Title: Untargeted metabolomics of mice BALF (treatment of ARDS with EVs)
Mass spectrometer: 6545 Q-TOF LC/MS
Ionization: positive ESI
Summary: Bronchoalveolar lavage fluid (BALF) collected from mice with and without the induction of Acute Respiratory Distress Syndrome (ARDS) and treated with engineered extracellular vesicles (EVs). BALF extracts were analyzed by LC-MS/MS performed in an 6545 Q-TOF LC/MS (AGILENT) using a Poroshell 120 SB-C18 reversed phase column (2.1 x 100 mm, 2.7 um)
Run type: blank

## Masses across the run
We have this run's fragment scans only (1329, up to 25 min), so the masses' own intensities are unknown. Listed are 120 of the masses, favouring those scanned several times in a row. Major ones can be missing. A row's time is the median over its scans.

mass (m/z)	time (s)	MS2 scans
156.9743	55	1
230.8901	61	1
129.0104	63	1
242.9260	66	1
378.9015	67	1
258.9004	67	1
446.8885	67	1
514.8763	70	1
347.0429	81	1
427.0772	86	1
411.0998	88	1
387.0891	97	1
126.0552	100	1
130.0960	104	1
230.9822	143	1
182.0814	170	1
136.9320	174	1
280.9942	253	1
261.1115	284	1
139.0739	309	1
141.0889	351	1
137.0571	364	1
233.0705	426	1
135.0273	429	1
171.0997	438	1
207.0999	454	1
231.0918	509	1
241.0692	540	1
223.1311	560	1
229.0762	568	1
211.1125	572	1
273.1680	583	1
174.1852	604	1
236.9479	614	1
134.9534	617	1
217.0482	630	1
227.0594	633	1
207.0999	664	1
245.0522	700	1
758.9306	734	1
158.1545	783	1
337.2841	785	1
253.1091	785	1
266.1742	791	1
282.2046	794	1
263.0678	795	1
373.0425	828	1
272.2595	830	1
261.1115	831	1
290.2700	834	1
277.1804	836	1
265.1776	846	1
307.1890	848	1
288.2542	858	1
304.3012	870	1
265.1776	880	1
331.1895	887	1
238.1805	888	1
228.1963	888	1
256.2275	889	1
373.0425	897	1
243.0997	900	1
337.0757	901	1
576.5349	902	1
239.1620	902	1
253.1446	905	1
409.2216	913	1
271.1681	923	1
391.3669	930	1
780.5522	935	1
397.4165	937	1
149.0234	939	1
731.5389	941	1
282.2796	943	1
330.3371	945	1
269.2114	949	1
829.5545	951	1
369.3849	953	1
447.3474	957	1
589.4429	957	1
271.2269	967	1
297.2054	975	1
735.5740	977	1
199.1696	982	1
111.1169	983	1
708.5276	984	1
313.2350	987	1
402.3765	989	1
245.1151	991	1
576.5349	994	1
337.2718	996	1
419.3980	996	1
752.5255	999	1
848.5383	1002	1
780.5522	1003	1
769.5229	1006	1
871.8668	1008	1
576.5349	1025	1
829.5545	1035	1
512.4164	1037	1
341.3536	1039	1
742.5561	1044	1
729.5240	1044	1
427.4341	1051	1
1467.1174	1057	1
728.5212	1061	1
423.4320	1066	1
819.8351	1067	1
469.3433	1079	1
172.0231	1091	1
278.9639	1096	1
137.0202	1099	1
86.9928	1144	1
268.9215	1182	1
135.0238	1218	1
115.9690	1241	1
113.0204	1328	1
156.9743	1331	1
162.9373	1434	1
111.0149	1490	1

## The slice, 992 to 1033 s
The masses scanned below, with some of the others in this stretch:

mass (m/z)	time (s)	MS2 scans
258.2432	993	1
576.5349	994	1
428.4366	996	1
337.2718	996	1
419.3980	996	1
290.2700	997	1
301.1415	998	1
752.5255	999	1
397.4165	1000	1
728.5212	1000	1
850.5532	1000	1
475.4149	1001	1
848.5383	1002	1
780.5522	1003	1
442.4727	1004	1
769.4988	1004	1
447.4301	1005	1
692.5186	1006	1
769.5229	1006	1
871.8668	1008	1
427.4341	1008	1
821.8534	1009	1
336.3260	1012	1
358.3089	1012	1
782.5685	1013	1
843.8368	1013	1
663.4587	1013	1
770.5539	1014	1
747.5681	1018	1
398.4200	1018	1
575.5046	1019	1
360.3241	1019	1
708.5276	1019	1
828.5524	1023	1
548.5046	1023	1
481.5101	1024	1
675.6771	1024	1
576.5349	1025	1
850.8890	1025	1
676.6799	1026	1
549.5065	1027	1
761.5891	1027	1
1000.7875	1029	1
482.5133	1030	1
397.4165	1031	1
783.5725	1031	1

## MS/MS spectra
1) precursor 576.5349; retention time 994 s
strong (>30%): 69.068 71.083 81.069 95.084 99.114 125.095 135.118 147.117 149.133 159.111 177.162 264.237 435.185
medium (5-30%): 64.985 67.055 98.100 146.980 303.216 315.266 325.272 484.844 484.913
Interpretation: No formula scored well. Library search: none.

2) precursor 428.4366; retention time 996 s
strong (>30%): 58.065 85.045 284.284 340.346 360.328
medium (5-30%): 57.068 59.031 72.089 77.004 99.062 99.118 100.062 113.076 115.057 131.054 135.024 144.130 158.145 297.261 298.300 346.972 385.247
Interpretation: No formula scored well. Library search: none.

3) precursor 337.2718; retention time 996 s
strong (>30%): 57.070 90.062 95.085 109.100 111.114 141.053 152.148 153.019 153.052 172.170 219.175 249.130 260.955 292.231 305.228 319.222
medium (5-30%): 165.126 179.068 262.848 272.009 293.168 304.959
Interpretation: No formula scored well. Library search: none.

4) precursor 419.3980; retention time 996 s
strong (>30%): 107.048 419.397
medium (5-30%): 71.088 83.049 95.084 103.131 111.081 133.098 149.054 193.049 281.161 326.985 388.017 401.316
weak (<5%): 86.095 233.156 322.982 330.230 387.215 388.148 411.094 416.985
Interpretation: Composition C25H52N2NaO+; not identified further. Another ion of the same compound would help confirm this.

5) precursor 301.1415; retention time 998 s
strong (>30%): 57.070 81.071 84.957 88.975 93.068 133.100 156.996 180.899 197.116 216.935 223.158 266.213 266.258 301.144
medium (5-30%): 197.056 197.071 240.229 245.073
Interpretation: No formula scored well. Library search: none.

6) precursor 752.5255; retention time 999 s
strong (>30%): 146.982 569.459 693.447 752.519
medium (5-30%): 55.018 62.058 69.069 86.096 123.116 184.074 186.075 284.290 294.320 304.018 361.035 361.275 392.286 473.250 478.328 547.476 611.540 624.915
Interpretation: Mass differences fit C3H9N to 693.447. Probably PC 32:2, C40H76NO8P, as [M+Na]+. (p = 0.75)

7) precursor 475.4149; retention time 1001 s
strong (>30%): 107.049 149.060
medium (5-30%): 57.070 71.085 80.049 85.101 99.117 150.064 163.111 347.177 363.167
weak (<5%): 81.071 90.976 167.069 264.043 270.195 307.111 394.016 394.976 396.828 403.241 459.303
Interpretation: Fragments: 163.111 C11H15O+, 149.060 C9H9O2+, 107.049 C7H7O+, 71.085 C5H11+. [M+H]+ of C31H54O3; a weak lead is octadecyl 3-(3-tert-butyl-4-hydroxyphenyl)propanoate, CCCCCCCCCCCCCCCCCCOC(=O)CCc1ccc(O)c(C(C)(C)C)c1 or something close to it. (p = 0.52). Class: Fatty Acyls.
Candidates for C31H54O3 [M+H]+, with the chance of each: octadecyl 3-(3-tert-butyl-4-hydroxyphenyl)propanoate, CCCCCCCCCCCCCCCCCCOC(=O)CCc1ccc(O)c(C(C)(C)C)c1: 0.32; octadecyl 3-(3-butyl-4-hydroxyphenyl)propanoate, CCCCCCCCCCCCCCCCCCOC(=O)CCc1ccc(O)c(CCCC)c1: 0.05; octadecyl 3-(2-tert-butyl-4-hydroxyphenyl)propanoate, CCCCCCCCCCCCCCCCCCOC(=O)CCc1ccc(O)cc1C(C)(C)C: 0.03; none of these: 0.60

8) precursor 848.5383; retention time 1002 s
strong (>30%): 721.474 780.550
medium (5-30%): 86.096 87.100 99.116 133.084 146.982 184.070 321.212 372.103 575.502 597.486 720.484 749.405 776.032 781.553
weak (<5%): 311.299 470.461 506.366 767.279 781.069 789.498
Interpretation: No formula scored well. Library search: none.

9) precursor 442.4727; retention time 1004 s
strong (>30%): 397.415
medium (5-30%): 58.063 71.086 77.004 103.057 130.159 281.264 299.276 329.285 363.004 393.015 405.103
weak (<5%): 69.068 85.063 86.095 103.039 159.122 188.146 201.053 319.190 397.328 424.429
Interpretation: Mass differences fit C2H7N to 397.415. No formula scored well. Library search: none.

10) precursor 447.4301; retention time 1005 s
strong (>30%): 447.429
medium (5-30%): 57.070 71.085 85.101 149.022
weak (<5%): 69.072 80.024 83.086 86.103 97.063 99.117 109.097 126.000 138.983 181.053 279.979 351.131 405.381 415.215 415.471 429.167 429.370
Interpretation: Mass differences fit C3H6 to 405.381. [M+Na]+ of C27H56N2O; a weak lead is 1-dodecyl-3-tetradecylurea, CCCCCCCCCCCCCCNC(=O)NCCCCCCCCCCCC or something close to it. (p = 0.69) Class: Organic carbonic acids and derivatives. Another ion of the same compound would help confirm this.

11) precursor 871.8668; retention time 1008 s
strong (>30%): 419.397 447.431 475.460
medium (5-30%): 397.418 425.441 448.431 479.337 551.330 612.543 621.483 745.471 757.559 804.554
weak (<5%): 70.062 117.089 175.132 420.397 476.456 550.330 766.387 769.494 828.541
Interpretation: Comes out with scan 10, and the two masses fit one molecule, C27H56N2O, as [M+Na]+ there and [2M+Na]+ here. The ion is then C54H112N4NaO2+.

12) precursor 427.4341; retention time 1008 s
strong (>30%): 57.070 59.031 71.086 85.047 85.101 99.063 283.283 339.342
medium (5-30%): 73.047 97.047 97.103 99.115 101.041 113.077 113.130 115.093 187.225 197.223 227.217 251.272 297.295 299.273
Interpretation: No formula scored well. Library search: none.

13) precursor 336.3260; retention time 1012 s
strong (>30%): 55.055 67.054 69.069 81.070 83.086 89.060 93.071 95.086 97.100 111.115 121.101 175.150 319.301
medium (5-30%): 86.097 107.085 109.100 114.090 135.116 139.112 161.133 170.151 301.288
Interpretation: Mass differences fit H2O + NH3 to 301.288. Fragments: 95.086 C7H11+, 69.069 C5H9+. Tentatively the lipid FA 22:2 amide (C22H41NO, [M+H]+). (p = 0.58)

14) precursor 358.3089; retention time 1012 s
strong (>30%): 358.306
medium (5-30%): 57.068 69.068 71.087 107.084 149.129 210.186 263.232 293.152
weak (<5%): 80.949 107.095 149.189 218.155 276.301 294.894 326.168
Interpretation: Comes out with scan 13, and together they fit one molecule, C22H41NO, as [M+H]+ there and [M+Na]+ here. That would make the ion C22H41NNaO+.

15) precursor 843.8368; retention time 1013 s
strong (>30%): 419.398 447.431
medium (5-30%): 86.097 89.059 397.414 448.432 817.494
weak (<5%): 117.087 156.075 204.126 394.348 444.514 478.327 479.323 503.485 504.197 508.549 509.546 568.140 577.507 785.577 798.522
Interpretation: No formula scored well. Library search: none.

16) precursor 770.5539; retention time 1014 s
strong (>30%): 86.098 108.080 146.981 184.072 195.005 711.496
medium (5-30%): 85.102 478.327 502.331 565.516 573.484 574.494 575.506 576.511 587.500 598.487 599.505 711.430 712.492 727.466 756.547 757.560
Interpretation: No formula scored well. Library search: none.

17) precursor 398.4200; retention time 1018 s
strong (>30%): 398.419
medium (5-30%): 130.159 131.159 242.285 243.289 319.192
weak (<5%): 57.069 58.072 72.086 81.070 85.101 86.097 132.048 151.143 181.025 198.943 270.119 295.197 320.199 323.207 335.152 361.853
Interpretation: Ion formula probably C25H53N2O+. What was isolated is the M+1 isotope of that ion.

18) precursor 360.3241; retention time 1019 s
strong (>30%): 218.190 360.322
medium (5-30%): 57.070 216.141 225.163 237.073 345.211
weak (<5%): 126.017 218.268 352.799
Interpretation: Ion formula probably C22H43NNaO+. Another ion of the same compound would help confirm this.

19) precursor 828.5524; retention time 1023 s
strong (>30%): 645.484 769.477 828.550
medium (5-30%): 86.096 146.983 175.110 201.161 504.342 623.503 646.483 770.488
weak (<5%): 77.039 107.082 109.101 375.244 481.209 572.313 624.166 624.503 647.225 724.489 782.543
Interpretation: Mass differences fit C3H9N to 769.477. C46H80NNaO8P+; most likely C46H80NO8P as [M+Na]+. No structure assigned. (p = 0.86) Class: Glycerophospholipids.

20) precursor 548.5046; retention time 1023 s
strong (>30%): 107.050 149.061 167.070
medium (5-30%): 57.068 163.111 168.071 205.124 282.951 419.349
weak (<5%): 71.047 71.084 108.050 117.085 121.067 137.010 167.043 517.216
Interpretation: [M+NH4]+ of C35H62O3; a weak lead is Irganox 1076, CCCCCCCCCCCCCCCCCCOC(=O)CCc1cc(C(C)(C)C)c(O)c(C(C)(C)C)c1 or something close to it. (p = 0.67) Class: Fatty Acyls.

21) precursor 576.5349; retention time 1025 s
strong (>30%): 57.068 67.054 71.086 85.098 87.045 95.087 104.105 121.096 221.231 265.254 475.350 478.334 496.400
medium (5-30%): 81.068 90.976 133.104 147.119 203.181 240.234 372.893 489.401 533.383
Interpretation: No formula scored well. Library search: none.

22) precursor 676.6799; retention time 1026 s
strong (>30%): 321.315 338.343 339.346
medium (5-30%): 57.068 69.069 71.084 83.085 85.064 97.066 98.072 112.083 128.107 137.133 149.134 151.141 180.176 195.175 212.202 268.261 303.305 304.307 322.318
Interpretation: Ion formula probably C44H87N2O2+. What was isolated is the M+1 isotope of that ion. (p = 0.88)

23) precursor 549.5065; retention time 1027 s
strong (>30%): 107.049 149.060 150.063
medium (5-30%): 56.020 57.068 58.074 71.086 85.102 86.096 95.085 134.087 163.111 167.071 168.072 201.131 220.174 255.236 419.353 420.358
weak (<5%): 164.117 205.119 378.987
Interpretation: [M+NH4]+ of C35H62O3; a weak lead is Irganox 1076, CCCCCCCCCCCCCCCCCCOC(=O)CCc1cc(C(C)(C)C)c(O)c(C(C)(C)C)c1 or something close to it. What was isolated is the M+1 isotope of that ion. (p = 0.64)

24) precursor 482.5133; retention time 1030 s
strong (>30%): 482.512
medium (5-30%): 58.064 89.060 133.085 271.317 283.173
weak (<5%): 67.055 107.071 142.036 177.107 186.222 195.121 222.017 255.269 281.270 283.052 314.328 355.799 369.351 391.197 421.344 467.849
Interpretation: No formula scored well. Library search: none.

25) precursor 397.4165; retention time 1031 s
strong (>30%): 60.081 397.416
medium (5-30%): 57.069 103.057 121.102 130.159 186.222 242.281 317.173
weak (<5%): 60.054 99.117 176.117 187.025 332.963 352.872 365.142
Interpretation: Assigned ions: 186.222 C12H28N+, 130.159 C8H20N+, 121.102 C9H13+, 99.117 C7H15+, 60.081 C3H10N+, 57.069 C4H9+. C25H53N2O+; most likely C25H53N2O as [M]+. No structure assigned. (p = 0.82)

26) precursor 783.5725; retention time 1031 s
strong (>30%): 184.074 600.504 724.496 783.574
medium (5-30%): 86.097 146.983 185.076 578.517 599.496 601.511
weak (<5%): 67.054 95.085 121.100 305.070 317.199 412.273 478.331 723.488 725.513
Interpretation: Mass differences fit C3H9N to 724.496. No formula scored well. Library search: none.

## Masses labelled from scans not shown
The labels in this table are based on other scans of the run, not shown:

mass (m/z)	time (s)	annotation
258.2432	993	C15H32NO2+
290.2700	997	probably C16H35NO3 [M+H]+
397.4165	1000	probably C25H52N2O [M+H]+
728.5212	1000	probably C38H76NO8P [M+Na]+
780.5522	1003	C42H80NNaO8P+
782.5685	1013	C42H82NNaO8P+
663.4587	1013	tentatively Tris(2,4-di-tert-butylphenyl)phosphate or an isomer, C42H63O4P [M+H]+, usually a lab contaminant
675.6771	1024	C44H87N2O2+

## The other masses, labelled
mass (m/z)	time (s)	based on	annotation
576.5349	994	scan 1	unknown
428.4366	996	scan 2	unknown
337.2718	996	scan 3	unknown
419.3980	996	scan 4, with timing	probably [M+Na]+ of the molecule that gives 397.4165 (C25H52N2O)
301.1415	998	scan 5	unknown
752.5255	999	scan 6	likely PC 32:2, C40H76NO8P [M+Na]+
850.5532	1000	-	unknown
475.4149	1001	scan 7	tentatively octadecyl 3-(3-tert-butyl-4-hydroxyphenyl)propanoate or an isomer, C31H54O3 [M+H]+, usually a lab contaminant
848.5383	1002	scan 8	unknown
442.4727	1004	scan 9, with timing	probably [M+NH4]+ of the molecule that gives 447.4301 (tentatively 1-dodecyl-3-tetradecylurea or an isomer), usually a lab contaminant
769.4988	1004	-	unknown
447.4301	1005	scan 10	tentatively 1-dodecyl-3-tetradecylurea or an isomer, C27H56N2O [M+Na]+, usually a lab contaminant
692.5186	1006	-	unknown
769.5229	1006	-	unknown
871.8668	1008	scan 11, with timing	probably [2M+Na]+ of the molecule that gives 447.4301 (tentatively 1-dodecyl-3-tetradecylurea or an isomer), usually a lab contaminant
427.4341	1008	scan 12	unknown
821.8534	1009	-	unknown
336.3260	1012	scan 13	tentatively FA 22:2 amide, C22H41NO [M+H]+, usually a lab contaminant
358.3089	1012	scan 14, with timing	probably [M+Na]+ of the molecule that gives 336.3260 (tentatively FA 22:2 amide), usually a lab contaminant
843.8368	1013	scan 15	unknown
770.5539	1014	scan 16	unknown
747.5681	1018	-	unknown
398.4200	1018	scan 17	perhaps an isotope peak of C25H53N2O+
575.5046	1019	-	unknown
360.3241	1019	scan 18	tentatively C22H43NNaO+
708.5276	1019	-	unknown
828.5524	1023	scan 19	probably C46H80NO8P [M+Na]+
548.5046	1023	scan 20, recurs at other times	tentatively Irganox 1076 or an isomer, C35H62O3 [M+NH4]+, usually a lab contaminant (perhaps background, or a peak's tail)
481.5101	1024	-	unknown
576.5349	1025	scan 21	unknown
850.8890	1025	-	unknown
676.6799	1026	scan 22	perhaps an isotope peak of C44H87N2O2+
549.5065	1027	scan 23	perhaps an isotope peak of C35H66NO3+
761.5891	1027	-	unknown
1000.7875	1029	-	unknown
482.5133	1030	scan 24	unknown
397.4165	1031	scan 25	probably C25H53N2O [M]+
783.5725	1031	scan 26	unknown

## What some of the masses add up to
- At 1000 s, 2 masses probably come from one molecule, C25H52N2O: 397.4165 [M+H]+ and 419.3980 [M+Na]+.
- At 1005 s, 3 masses probably come from one molecule, tentatively 1-dodecyl-3-tetradecylurea or an isomer (C27H56N2O), usually a lab contaminant: 447.4301 [M+Na]+, 442.4727 [M+NH4]+ and 871.8668 [2M+Na]+.
- At 1012 s, 2 masses probably come from one molecule, tentatively FA 22:2 amide (C22H41NO), usually a lab contaminant: 336.3260 [M+H]+ and 358.3089 [M+Na]+.